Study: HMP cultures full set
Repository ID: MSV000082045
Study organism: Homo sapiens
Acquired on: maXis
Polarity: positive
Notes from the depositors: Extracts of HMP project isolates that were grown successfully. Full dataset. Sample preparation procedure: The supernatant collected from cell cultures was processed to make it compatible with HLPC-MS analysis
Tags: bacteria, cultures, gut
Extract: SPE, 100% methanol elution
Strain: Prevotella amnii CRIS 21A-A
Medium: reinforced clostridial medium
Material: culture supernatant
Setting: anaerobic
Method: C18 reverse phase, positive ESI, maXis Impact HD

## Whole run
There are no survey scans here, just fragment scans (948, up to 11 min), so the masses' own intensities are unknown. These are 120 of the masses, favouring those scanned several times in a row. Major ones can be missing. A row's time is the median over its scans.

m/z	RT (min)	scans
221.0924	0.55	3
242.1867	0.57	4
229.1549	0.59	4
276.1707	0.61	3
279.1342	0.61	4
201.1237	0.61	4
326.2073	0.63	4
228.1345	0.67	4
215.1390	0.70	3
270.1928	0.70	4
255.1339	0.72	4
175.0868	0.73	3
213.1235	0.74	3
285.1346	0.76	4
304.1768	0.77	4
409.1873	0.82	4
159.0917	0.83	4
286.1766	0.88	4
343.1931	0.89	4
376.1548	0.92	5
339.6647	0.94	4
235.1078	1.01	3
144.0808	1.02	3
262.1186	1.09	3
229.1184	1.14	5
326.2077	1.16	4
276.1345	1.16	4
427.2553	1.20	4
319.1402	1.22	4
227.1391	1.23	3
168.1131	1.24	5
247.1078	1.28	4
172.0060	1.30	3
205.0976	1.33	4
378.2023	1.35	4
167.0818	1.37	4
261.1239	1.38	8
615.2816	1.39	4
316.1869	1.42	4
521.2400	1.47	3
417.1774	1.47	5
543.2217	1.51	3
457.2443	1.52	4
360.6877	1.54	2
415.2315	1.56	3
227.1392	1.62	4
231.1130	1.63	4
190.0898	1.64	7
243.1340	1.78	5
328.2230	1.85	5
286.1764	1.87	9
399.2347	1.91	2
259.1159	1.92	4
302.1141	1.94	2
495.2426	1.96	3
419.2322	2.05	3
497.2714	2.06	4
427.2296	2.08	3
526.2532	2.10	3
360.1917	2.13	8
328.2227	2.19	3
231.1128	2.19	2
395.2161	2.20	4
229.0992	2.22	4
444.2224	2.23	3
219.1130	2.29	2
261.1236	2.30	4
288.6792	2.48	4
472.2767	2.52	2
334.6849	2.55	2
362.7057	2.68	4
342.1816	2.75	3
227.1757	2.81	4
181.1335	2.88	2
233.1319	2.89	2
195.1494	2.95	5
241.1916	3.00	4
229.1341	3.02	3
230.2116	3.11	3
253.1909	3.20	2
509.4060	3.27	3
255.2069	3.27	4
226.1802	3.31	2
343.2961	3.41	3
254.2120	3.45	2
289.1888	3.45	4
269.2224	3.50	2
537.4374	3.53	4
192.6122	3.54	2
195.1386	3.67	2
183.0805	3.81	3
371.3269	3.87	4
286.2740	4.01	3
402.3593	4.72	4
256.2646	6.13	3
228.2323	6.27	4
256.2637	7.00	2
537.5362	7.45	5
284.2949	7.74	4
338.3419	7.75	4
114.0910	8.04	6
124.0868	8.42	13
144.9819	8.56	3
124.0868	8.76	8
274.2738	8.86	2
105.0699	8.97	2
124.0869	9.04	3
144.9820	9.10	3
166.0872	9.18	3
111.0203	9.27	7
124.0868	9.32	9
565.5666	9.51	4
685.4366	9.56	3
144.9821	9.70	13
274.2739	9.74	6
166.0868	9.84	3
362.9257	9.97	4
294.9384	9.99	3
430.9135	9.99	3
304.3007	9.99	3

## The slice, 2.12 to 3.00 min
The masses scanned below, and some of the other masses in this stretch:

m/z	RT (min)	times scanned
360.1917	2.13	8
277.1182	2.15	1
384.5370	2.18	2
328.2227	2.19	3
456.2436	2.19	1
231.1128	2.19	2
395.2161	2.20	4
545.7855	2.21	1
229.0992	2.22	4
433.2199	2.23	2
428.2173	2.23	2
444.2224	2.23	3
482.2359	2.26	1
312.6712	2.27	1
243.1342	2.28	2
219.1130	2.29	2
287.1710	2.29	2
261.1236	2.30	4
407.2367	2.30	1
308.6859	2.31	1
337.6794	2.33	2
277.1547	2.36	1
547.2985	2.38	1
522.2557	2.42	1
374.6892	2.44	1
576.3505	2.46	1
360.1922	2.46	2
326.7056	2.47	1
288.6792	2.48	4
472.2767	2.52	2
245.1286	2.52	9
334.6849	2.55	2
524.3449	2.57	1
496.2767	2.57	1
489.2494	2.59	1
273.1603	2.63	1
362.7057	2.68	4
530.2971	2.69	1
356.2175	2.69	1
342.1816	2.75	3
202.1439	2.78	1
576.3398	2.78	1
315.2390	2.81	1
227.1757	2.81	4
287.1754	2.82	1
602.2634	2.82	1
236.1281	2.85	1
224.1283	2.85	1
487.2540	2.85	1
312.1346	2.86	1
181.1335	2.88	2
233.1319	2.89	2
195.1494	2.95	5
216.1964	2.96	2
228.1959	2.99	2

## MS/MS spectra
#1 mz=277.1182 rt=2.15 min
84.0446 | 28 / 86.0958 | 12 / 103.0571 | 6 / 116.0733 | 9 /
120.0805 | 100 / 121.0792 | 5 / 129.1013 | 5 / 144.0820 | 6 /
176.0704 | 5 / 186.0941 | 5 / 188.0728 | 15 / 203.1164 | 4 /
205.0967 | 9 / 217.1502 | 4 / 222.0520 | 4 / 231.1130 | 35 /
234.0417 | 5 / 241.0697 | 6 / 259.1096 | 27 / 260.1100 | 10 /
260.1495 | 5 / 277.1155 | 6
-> Ion C14H17N2O4+, likely [M+H]+ of C14H16N2O4; structure open. Class: Carboxylic acids and derivatives.
Assigned peaks:
- 84.0446 C4H6NO+
- 86.0958 C5H12N+
- 120.0805 C8H10N+
- 129.1013 C6H13N2O+
- 176.0704 C10H10NO2+
- 203.1164 C12H15N2O+
- 205.0967 C11H13N2O2+
- 231.1130 C13H15N2O2+
- 277.1155 precursor

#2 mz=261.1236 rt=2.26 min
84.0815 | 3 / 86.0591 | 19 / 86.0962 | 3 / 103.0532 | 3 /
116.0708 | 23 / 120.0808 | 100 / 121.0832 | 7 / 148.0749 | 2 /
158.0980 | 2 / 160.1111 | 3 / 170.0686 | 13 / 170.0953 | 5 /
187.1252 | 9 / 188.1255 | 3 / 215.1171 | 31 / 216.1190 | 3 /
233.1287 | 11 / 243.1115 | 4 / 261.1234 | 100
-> Composition C14H17N2O3+; not identified further. Class: Carboxylic acids and derivatives.
Assigned peaks:
- 86.0591 C4H8NO+
- 116.0708 C5H10NO2+
- 120.0808 C8H10N+
- 170.0686 C7H10N2O3+•
- 170.0953 C12H12N+
- 215.1171 C13H15N2O+
- 233.1287 C13H17N2O2+
- 261.1234 precursor

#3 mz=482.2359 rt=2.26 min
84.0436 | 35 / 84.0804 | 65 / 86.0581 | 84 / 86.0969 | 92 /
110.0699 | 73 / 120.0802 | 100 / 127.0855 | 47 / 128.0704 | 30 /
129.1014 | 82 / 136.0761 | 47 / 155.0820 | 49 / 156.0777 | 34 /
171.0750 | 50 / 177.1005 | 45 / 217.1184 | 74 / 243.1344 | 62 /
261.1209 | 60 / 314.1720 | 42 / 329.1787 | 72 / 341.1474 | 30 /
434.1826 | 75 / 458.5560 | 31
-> Fragments with one fitting formula: 120.0802 C8H10N+, 86.0969 C5H12N+, 84.0804 C5H10N+. Possible markers: 120.0802 (phenylalanine immonium), 86.0969 (leucine or isoleucine immonium), 84.0804 (lysine or pipecolate immonium). No confident formula. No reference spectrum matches.

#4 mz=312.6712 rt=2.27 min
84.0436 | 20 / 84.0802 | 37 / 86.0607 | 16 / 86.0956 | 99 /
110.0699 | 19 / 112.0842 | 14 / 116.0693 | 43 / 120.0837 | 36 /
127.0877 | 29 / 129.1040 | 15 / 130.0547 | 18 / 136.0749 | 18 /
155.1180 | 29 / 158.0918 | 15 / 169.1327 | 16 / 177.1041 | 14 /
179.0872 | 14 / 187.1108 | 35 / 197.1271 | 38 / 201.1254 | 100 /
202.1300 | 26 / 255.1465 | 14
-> Fragments with one fitting formula: 86.0956 C5H12N+, 86.0607 C4H8NO+, 84.0802 C5H10N+. Possible markers: 86.0956 (leucine or isoleucine immonium), 84.0802 (lysine or pipecolate immonium). No confident formula. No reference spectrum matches.

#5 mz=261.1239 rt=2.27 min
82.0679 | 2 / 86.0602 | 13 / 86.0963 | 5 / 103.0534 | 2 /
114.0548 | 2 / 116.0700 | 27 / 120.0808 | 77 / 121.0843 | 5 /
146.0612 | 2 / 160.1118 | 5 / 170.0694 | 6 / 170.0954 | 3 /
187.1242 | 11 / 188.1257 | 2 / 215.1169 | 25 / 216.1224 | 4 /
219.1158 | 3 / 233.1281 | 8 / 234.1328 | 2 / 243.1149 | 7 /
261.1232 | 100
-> Composition C14H17N2O3+; not identified further. Class: Carboxylic acids and derivatives.
Assigned peaks:
- 86.0602 C4H8NO+
- 86.0963 C5H12N+
- 116.0700 C5H10NO2+
- 120.0808 C8H10N+
- 160.1118 C11H14N+
- 170.0954 C12H12N+
- 187.1242 C12H15N2+
- 215.1169 C13H15N2O+
- 233.1281 C13H17N2O2+
- 261.1232 precursor

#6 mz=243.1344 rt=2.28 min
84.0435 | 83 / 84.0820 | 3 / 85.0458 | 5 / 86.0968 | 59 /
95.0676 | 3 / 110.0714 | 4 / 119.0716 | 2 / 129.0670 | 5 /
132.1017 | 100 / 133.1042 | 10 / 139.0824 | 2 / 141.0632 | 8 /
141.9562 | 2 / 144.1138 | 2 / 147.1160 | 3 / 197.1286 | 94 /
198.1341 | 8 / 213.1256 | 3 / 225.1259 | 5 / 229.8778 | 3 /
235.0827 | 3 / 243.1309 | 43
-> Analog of Pyroglutamylvaline (CC(C)C(NC(=O)C1CCC(=O)N1)C(=O)O); mass difference +14.0157, +CH2. Likely C11H18N2O4, observed as [M+H]+. Most simply one more CH2 (methylated form or homolog), position undetermined. The scaffold is a hypothesis.
Assigned peaks:
- 84.0435 C4H6NO+
- 84.0820 C5H10N+
- 86.0968 C5H12N+
- 129.0670 C5H9N2O2+
- 132.1017 C6H14NO2+
- 197.1286 C10H17N2O2+
- 243.1309 precursor

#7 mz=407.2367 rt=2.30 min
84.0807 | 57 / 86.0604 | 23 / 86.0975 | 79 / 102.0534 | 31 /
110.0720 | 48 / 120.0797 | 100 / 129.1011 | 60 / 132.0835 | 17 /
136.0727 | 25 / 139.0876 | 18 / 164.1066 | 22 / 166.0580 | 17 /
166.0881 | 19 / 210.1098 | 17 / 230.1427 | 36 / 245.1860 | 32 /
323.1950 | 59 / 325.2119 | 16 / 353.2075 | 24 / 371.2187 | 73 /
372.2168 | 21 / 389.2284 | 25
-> Neutral losses: C6H10O5 to 245.1860. Fragments with one fitting formula: 139.0876 C7H11N2O+, 86.0975 C5H12N+, 86.0604 C4H8NO+, 84.0807 C5H10N+. Possible markers: 86.0975 (leucine or isoleucine immonium), 84.0807 (lysine or pipecolate immonium). Ranked ion formulas (unconfirmed): C18H35N2O8+, score 0.15. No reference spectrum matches.

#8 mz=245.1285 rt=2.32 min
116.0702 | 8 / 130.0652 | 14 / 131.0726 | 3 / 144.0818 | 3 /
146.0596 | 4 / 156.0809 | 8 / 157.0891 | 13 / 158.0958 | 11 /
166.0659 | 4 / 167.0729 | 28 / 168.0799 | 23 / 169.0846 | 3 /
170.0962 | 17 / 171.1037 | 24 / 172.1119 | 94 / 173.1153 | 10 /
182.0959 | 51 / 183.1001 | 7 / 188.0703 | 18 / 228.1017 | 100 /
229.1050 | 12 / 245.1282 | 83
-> Composition C14H17N2O2+; not identified further.
Assigned peaks:
- 116.0702 C5H10NO2+
- 130.0652 C9H8N+
- 146.0596 C9H8NO+
- 156.0809 C11H10N+
- 157.0891 C11H11N+•
- 158.0958 C11H12N+
- 167.0729 C12H9N+•
- 168.0799 C12H10N+
- 170.0962 C12H12N+
- 171.1037 C12H13N+•
- 172.1119 C12H14N+
- 182.0959 C13H12N+
- 188.0703 C11H10NO2+
- 228.1017 C14H14NO2+
- 245.1282 precursor

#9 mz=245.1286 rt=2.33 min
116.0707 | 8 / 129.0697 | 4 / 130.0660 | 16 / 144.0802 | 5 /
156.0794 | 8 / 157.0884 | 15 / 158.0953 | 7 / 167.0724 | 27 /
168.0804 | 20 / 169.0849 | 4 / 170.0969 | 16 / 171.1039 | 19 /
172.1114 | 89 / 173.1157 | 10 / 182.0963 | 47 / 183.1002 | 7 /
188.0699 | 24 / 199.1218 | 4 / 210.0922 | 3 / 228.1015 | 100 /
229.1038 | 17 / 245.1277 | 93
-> Composition C14H17N2O2+; not identified further.
Assigned peaks:
- 116.0707 C5H10NO2+
- 130.0660 C9H8N+
- 144.0802 C10H10N+
- 157.0884 C11H11N+•
- 158.0953 C11H12N+
- 167.0724 C12H9N+•
- 168.0804 C12H10N+
- 170.0969 C12H12N+
- 171.1039 C12H13N+•
- 172.1114 C12H14N+
- 182.0963 C13H12N+
- 188.0699 C11H10NO2+
- 228.1015 C14H14NO2+
- 245.1277 precursor

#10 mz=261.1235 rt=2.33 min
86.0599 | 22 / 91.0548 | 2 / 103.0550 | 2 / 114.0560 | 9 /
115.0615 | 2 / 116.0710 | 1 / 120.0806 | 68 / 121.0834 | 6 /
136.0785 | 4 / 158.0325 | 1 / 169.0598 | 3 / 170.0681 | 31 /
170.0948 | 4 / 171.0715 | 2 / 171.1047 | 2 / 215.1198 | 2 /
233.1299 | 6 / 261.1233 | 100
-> [M+H]+ of C14H16N2O3. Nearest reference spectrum cyclo(Phe-4-Hyp), C12CC(O)CN1C(=O)C(Cc1ccccc1)NC2=O; the fit is partial, so an isomer is as likely.
Assigned peaks:
- 103.0550 C8H7+
- 114.0560 C5H8NO2+
- 120.0806 C8H10N+
- 170.0681 C7H10N2O3+•
- 233.1299 C13H17N2O2+
- 261.1233 precursor

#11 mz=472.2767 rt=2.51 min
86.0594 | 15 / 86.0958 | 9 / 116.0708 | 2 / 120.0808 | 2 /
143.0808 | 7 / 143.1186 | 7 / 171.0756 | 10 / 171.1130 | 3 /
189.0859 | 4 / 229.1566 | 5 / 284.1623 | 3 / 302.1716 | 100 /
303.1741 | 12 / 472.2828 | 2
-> Ion C21H38N5O7+, likely [M+H]+ of C21H37N5O7; structure open. Class: Carboxylic acids and derivatives.
Assigned peaks:
- 86.0594 C4H8NO+
- 86.0958 C5H12N+
- 143.0808 C6H11N2O2+
- 143.1186 C7H15N2O+
- 171.0756 C7H11N2O3+
- 302.1716 C13H24N3O5+

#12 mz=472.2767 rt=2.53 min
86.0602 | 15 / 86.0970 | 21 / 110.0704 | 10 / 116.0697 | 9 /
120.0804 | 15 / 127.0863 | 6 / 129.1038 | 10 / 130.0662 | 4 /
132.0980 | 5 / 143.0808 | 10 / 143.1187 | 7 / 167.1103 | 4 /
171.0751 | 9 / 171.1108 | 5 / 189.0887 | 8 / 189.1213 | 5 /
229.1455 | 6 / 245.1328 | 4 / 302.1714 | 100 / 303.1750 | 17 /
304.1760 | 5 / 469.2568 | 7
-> Ion C21H38N5O7+, likely [M+H]+ of C21H37N5O7; structure open. Class: Carboxylic acids and derivatives.
Assigned peaks:
- 86.0602 C4H8NO+
- 86.0970 C5H12N+
- 110.0704 C5H8N3+
- 116.0697 C5H10NO2+
- 120.0804 C8H10N+
- 127.0863 C6H11N2O+
- 130.0662 C9H8N+
- 143.0808 C6H11N2O2+
- 143.1187 C7H15N2O+
- 229.1455 C13H17N4+
- 302.1714 C13H24N3O5+

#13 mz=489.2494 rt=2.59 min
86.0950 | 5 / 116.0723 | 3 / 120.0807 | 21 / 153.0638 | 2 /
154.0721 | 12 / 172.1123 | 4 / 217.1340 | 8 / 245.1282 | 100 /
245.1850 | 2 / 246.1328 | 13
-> Composition C28H33N4O4+; not identified further. Class: Carboxylic acids and derivatives.
Assigned peaks:
- 120.0807 C8H10N+
- 172.1123 C12H14N+
- 217.1340 C13H17N2O+
- 245.1282 C14H17N2O2+

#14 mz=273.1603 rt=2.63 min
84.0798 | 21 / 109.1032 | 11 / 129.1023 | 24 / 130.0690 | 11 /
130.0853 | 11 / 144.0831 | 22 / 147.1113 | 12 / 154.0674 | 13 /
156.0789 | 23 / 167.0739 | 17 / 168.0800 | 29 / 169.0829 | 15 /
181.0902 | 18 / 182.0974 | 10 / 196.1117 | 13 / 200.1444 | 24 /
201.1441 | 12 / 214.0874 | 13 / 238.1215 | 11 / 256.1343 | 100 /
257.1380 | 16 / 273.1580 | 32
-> Ion C16H21N2O2+, likely [M+H]+ of C16H20N2O2; structure open.
Assigned peaks:
- 84.0798 C5H10N+
- 129.1023 C6H13N2O+
- 130.0853 C6H12NO2+
- 167.0739 C12H9N+•
- 168.0800 C12H10N+
- 182.0974 C13H12N+
- 196.1117 C14H14N+
- 200.1444 C14H18N+
- 214.0874 C13H12NO2+
- 238.1215 C16H16NO+
- 256.1343 C16H18NO2+
- 273.1580 precursor
Ranked candidates for C16H20N2O2 [M+H]+:
- 29% CC(C)=CCc1cccc2[nH]cc(CC(N)C(=O)O)c12
- 3% 7-(3-methylbut-2-enyl)-tryptophan, CC(C)=CCc1cccc2c(CC(N)C(=O)O)c[nH]c12
- 3% CC(C)=CCc1[nH]c2ccccc2c1CC(N)C(=O)O
- 65% none of these

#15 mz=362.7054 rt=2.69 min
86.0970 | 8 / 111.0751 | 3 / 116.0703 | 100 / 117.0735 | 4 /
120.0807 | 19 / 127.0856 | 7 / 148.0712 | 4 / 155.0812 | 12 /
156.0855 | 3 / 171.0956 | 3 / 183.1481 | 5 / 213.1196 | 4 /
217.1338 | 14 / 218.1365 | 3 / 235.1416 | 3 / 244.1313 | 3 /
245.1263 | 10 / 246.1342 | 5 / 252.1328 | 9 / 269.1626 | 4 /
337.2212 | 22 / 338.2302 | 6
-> Fragments with one fitting formula: 120.0807 C8H10N+, 116.0703 C5H10NO2+, 86.0970 C5H12N+. Possible markers: 120.0807 (phenylalanine immonium). No confident formula. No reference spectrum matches.

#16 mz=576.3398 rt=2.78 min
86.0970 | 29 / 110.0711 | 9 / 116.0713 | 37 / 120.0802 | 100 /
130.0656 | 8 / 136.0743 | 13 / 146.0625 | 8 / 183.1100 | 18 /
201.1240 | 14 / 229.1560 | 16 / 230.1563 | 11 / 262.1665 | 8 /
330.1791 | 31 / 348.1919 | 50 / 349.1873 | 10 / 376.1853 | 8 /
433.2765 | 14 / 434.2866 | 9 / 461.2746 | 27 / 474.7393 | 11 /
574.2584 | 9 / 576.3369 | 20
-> Ion C29H46N5O7+, likely [M+H]+ of C29H45N5O7; structure open.
Assigned peaks:
- 86.0970 C5H12N+
- 110.0711 C5H8N3+
- 116.0713 C5H10NO2+
- 120.0802 C8H10N+
- 130.0656 C9H8N+
- 136.0743 C6H8N4+•
- 183.1100 C4H15N4O4+
- 201.1240 C9H17N2O3+
- 229.1560 C11H21N2O3+
- 348.1919 C18H26N3O4+
- 349.1873 C17H25N4O4+
- 461.2746 C24H37N4O5+
- 576.3369 precursor
Ranked candidates for C29H45N5O7 [M+H]+:
- 6% CCC(C)C(NC(=O)C(CC(C)C)NC(=O)C(CO)NC(=O)C(N)Cc1ccccc1)C(=O)N1CCCC1C(=O)O (in silico)
- 4% CCC(C)C(NC(=O)C(N)Cc1ccccc1)C(=O)NC(CO)C(=O)NC(C(=O)N1CCCC1C(=O)O)C(C)CC (in silico)
- 90% none of these

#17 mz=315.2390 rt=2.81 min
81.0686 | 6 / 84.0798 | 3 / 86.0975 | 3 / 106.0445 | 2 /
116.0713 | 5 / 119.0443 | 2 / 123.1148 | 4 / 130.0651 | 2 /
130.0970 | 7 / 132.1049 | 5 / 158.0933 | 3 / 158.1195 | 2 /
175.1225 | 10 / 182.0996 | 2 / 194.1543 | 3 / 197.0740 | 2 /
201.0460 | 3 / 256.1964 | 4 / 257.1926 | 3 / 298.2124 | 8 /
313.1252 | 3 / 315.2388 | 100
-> Tentative composition C15H31N4O3+.

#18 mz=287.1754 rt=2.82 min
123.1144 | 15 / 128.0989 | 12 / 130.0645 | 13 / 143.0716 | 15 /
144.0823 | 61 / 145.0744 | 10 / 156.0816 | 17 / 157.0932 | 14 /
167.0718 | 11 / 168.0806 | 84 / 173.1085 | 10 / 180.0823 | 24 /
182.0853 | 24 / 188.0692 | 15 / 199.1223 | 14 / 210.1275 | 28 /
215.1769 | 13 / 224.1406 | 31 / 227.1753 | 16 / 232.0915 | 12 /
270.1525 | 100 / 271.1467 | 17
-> Ion C17H23N2O2+, likely [M+H]+ of C17H22N2O2; structure open.

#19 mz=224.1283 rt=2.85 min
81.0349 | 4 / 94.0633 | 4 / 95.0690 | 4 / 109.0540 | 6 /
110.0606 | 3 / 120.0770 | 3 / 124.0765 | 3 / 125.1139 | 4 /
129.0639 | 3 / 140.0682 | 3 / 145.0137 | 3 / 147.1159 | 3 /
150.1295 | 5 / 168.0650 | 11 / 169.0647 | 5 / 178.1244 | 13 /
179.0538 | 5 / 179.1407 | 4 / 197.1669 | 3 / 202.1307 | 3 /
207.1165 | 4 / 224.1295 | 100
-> Composition C12H18NO3+; not identified further.

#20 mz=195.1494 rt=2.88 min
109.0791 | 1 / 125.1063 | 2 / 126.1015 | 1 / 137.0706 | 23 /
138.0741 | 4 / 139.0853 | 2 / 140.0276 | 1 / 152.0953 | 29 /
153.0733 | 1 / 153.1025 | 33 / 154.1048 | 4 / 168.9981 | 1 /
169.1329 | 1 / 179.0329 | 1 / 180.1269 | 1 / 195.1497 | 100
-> Composition C11H19N2O+; not identified further.
Assigned peaks:
- 125.1063 C7H13N2+
- 137.0706 C7H9N2O+
- 139.0853 C7H11N2O+
- 152.0953 C8H12N2O+•
- 153.1025 C8H13N2O+
- 195.1497 precursor

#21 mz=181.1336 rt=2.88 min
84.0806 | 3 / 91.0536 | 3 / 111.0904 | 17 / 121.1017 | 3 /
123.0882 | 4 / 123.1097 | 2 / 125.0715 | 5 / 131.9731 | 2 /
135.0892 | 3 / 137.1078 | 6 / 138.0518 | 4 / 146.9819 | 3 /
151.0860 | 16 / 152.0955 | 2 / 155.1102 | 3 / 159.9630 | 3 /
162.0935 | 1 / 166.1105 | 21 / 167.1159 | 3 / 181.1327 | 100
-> Ion C10H17N2O+, likely [M+H]+ of C10H16N2O; structure open.
Assigned peaks:
- 84.0806 C5H10N+
- 91.0536 C7H7+
- 111.0904 C6H11N2+
- 121.1017 C9H13+
- 125.0715 C6H9N2O+
- 137.1078 C8H13N2+
- 151.0860 C8H11N2O+
- 152.0955 C8H12N2O+•
- 166.1105 C9H14N2O+•
- 181.1327 precursor

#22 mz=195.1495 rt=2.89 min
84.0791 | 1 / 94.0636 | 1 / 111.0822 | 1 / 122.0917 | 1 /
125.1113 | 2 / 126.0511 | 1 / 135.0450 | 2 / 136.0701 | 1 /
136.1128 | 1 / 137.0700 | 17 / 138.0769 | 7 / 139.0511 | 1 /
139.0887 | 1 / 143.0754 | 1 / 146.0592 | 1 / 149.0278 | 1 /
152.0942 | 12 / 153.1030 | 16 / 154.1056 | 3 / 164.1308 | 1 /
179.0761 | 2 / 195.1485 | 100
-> Tentative composition C11H19N2O+. This scan alone may not settle the call.
Assigned peaks:
- 136.1128 C9H14N+
- 137.0700 C7H9N2O+
- 152.0942 C8H12N2O+•
- 153.1030 C8H13N2O+
- 195.1485 precursor

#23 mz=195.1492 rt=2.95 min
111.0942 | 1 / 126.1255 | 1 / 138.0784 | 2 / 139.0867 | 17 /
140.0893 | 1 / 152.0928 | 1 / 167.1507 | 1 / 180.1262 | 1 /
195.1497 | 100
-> Composition C11H19N2O+; not identified further.
Assigned peaks:
- 138.0784 C7H10N2O+•
- 139.0867 C7H11N2O+
- 195.1497 precursor

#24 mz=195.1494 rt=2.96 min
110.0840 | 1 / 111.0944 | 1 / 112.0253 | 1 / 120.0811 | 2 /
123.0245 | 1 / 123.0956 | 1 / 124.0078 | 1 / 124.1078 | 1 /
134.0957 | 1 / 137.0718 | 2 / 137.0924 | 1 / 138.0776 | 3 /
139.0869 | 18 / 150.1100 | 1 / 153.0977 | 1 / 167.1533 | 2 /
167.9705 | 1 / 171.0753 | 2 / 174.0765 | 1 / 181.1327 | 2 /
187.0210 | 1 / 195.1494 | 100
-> Tentative composition C11H19N2O+.
Assigned peaks:
- 120.0811 C8H10N+
- 134.0957 C9H12N+
- 137.0718 C7H9N2O+
- 138.0776 C7H10N2O+•
- 139.0869 C7H11N2O+
- 167.1533 C10H19N2+
- 181.1327 C10H17N2O+
- 195.1494 precursor

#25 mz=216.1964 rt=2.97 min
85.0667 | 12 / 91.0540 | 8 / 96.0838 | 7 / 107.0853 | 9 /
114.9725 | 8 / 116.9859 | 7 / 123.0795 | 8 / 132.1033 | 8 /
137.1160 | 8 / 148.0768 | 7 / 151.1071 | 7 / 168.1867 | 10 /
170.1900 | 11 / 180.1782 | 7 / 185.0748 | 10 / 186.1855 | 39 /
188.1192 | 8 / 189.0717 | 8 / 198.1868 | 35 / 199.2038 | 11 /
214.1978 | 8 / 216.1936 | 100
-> Neutral losses: H2O to 198.1868, CH2O to 186.1855, CH2O2 to 170.1900. Fragments with one fitting formula: 170.1900 C11H24N+. No confident formula. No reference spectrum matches.

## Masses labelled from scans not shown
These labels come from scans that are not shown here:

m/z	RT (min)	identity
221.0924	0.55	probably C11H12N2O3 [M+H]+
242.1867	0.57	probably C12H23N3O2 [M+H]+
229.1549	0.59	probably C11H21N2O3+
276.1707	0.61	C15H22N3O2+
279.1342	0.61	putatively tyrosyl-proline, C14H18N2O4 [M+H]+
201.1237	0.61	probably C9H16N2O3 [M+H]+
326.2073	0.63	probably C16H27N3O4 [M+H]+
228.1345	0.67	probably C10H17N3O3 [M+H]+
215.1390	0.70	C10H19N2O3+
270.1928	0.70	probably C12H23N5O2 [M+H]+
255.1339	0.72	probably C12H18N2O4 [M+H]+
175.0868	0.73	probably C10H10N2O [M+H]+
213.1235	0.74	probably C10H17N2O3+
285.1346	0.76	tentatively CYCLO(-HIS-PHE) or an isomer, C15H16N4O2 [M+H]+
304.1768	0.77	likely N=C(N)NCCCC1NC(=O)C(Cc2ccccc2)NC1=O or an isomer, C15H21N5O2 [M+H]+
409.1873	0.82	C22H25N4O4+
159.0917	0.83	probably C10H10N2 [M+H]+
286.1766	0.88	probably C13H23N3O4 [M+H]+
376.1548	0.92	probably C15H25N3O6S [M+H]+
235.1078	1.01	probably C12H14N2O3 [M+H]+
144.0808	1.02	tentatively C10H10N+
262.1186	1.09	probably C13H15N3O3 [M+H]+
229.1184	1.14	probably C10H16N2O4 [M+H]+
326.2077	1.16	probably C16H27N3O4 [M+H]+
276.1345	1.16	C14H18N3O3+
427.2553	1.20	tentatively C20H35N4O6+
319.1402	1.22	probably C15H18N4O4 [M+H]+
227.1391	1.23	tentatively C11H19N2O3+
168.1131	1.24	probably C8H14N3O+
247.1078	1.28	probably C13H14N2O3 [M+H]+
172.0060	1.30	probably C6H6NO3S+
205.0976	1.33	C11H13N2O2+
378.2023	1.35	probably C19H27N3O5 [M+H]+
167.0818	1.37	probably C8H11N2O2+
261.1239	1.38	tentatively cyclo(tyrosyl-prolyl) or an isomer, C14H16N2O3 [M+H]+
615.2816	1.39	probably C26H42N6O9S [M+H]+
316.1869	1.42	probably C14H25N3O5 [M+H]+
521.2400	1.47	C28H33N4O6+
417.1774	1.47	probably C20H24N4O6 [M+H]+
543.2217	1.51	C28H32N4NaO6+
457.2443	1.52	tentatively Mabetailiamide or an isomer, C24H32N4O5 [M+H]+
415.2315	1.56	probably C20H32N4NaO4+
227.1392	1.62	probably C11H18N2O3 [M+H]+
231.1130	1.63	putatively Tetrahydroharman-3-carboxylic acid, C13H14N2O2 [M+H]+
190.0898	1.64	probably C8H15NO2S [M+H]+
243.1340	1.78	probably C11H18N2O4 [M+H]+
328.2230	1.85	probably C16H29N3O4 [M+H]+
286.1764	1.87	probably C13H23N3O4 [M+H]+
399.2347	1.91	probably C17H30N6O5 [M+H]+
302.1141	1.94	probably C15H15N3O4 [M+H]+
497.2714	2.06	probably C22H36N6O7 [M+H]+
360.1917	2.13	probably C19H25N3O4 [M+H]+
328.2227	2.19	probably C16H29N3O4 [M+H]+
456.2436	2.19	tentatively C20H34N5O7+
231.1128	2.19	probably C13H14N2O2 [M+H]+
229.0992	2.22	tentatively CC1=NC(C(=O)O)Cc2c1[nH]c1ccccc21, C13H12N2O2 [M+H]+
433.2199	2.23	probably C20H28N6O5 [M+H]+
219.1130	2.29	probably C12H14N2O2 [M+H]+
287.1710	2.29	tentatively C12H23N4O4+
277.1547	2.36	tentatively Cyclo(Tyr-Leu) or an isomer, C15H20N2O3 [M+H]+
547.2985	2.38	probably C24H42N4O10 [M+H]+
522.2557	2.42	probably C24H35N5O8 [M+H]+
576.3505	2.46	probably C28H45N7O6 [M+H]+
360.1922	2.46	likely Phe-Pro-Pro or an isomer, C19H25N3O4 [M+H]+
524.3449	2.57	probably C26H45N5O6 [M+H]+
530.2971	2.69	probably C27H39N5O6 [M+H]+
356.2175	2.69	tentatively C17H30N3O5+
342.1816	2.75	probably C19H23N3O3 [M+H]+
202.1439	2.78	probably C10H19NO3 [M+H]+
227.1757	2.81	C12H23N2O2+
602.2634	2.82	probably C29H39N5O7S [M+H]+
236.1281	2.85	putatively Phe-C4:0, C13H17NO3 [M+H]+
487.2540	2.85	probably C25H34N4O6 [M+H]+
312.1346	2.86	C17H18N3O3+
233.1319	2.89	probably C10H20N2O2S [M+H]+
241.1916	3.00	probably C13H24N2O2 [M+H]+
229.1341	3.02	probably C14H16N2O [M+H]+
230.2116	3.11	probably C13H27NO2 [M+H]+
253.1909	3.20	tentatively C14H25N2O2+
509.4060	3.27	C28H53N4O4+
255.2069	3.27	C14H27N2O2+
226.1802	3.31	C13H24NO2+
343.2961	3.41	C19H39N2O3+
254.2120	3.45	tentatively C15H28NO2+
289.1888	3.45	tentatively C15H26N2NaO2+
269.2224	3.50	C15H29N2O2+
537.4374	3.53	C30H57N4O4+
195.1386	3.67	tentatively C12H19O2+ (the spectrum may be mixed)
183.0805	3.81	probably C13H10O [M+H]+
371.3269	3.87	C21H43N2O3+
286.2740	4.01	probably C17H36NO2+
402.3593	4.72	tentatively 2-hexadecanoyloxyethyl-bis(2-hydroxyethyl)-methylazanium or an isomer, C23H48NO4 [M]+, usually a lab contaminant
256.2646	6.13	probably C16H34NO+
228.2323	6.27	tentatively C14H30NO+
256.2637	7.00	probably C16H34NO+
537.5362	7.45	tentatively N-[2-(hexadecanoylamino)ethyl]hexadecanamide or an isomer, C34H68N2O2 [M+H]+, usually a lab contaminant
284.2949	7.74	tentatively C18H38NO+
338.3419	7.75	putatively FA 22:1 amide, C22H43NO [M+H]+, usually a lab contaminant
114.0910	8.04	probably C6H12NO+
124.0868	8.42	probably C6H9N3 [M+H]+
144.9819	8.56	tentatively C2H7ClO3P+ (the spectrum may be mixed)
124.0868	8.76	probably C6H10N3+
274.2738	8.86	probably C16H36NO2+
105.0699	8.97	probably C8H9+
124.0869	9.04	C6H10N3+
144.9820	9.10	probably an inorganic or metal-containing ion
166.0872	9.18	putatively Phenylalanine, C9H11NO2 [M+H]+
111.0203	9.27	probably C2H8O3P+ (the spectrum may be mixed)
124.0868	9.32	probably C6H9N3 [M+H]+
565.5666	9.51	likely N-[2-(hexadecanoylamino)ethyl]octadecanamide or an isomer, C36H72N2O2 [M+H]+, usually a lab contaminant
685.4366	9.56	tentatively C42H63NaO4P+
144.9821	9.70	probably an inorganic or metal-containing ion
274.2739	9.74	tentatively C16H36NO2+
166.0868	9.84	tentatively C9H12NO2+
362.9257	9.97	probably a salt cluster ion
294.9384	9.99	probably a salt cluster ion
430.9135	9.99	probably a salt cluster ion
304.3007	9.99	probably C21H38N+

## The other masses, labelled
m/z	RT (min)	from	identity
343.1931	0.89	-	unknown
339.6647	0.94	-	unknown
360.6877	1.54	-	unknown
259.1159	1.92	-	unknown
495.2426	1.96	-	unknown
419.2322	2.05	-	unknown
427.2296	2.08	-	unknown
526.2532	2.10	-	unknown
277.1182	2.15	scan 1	probably C14H16N2O4 [M+H]+
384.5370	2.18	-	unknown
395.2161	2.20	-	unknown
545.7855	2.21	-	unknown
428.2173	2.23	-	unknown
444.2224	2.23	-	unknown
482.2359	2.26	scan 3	unknown
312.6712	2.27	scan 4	unknown
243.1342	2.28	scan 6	probably C11H18N2O4 [M+H]+
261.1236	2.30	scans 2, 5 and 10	tentatively cyclo(Phe-4-Hyp) or an isomer, C14H16N2O3 [M+H]+
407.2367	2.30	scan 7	unknown
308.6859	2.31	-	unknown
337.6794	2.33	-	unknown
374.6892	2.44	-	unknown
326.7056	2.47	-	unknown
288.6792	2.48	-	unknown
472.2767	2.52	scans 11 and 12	probably C21H37N5O7 [M+H]+
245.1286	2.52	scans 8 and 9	C14H17N2O2+
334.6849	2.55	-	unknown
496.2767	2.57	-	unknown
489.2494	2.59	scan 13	C28H33N4O4+
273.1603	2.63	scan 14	probably C16H20N2O2 [M+H]+
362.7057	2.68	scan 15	unknown
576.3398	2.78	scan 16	probably C29H45N5O7 [M+H]+
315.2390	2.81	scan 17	tentatively C15H31N4O3+
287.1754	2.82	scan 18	probably C17H22N2O2 [M+H]+
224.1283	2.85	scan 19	probably C12H18NO3+
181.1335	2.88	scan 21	probably C10H16N2O [M+H]+
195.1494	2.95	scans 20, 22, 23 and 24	C11H19N2O+
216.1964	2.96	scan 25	unknown
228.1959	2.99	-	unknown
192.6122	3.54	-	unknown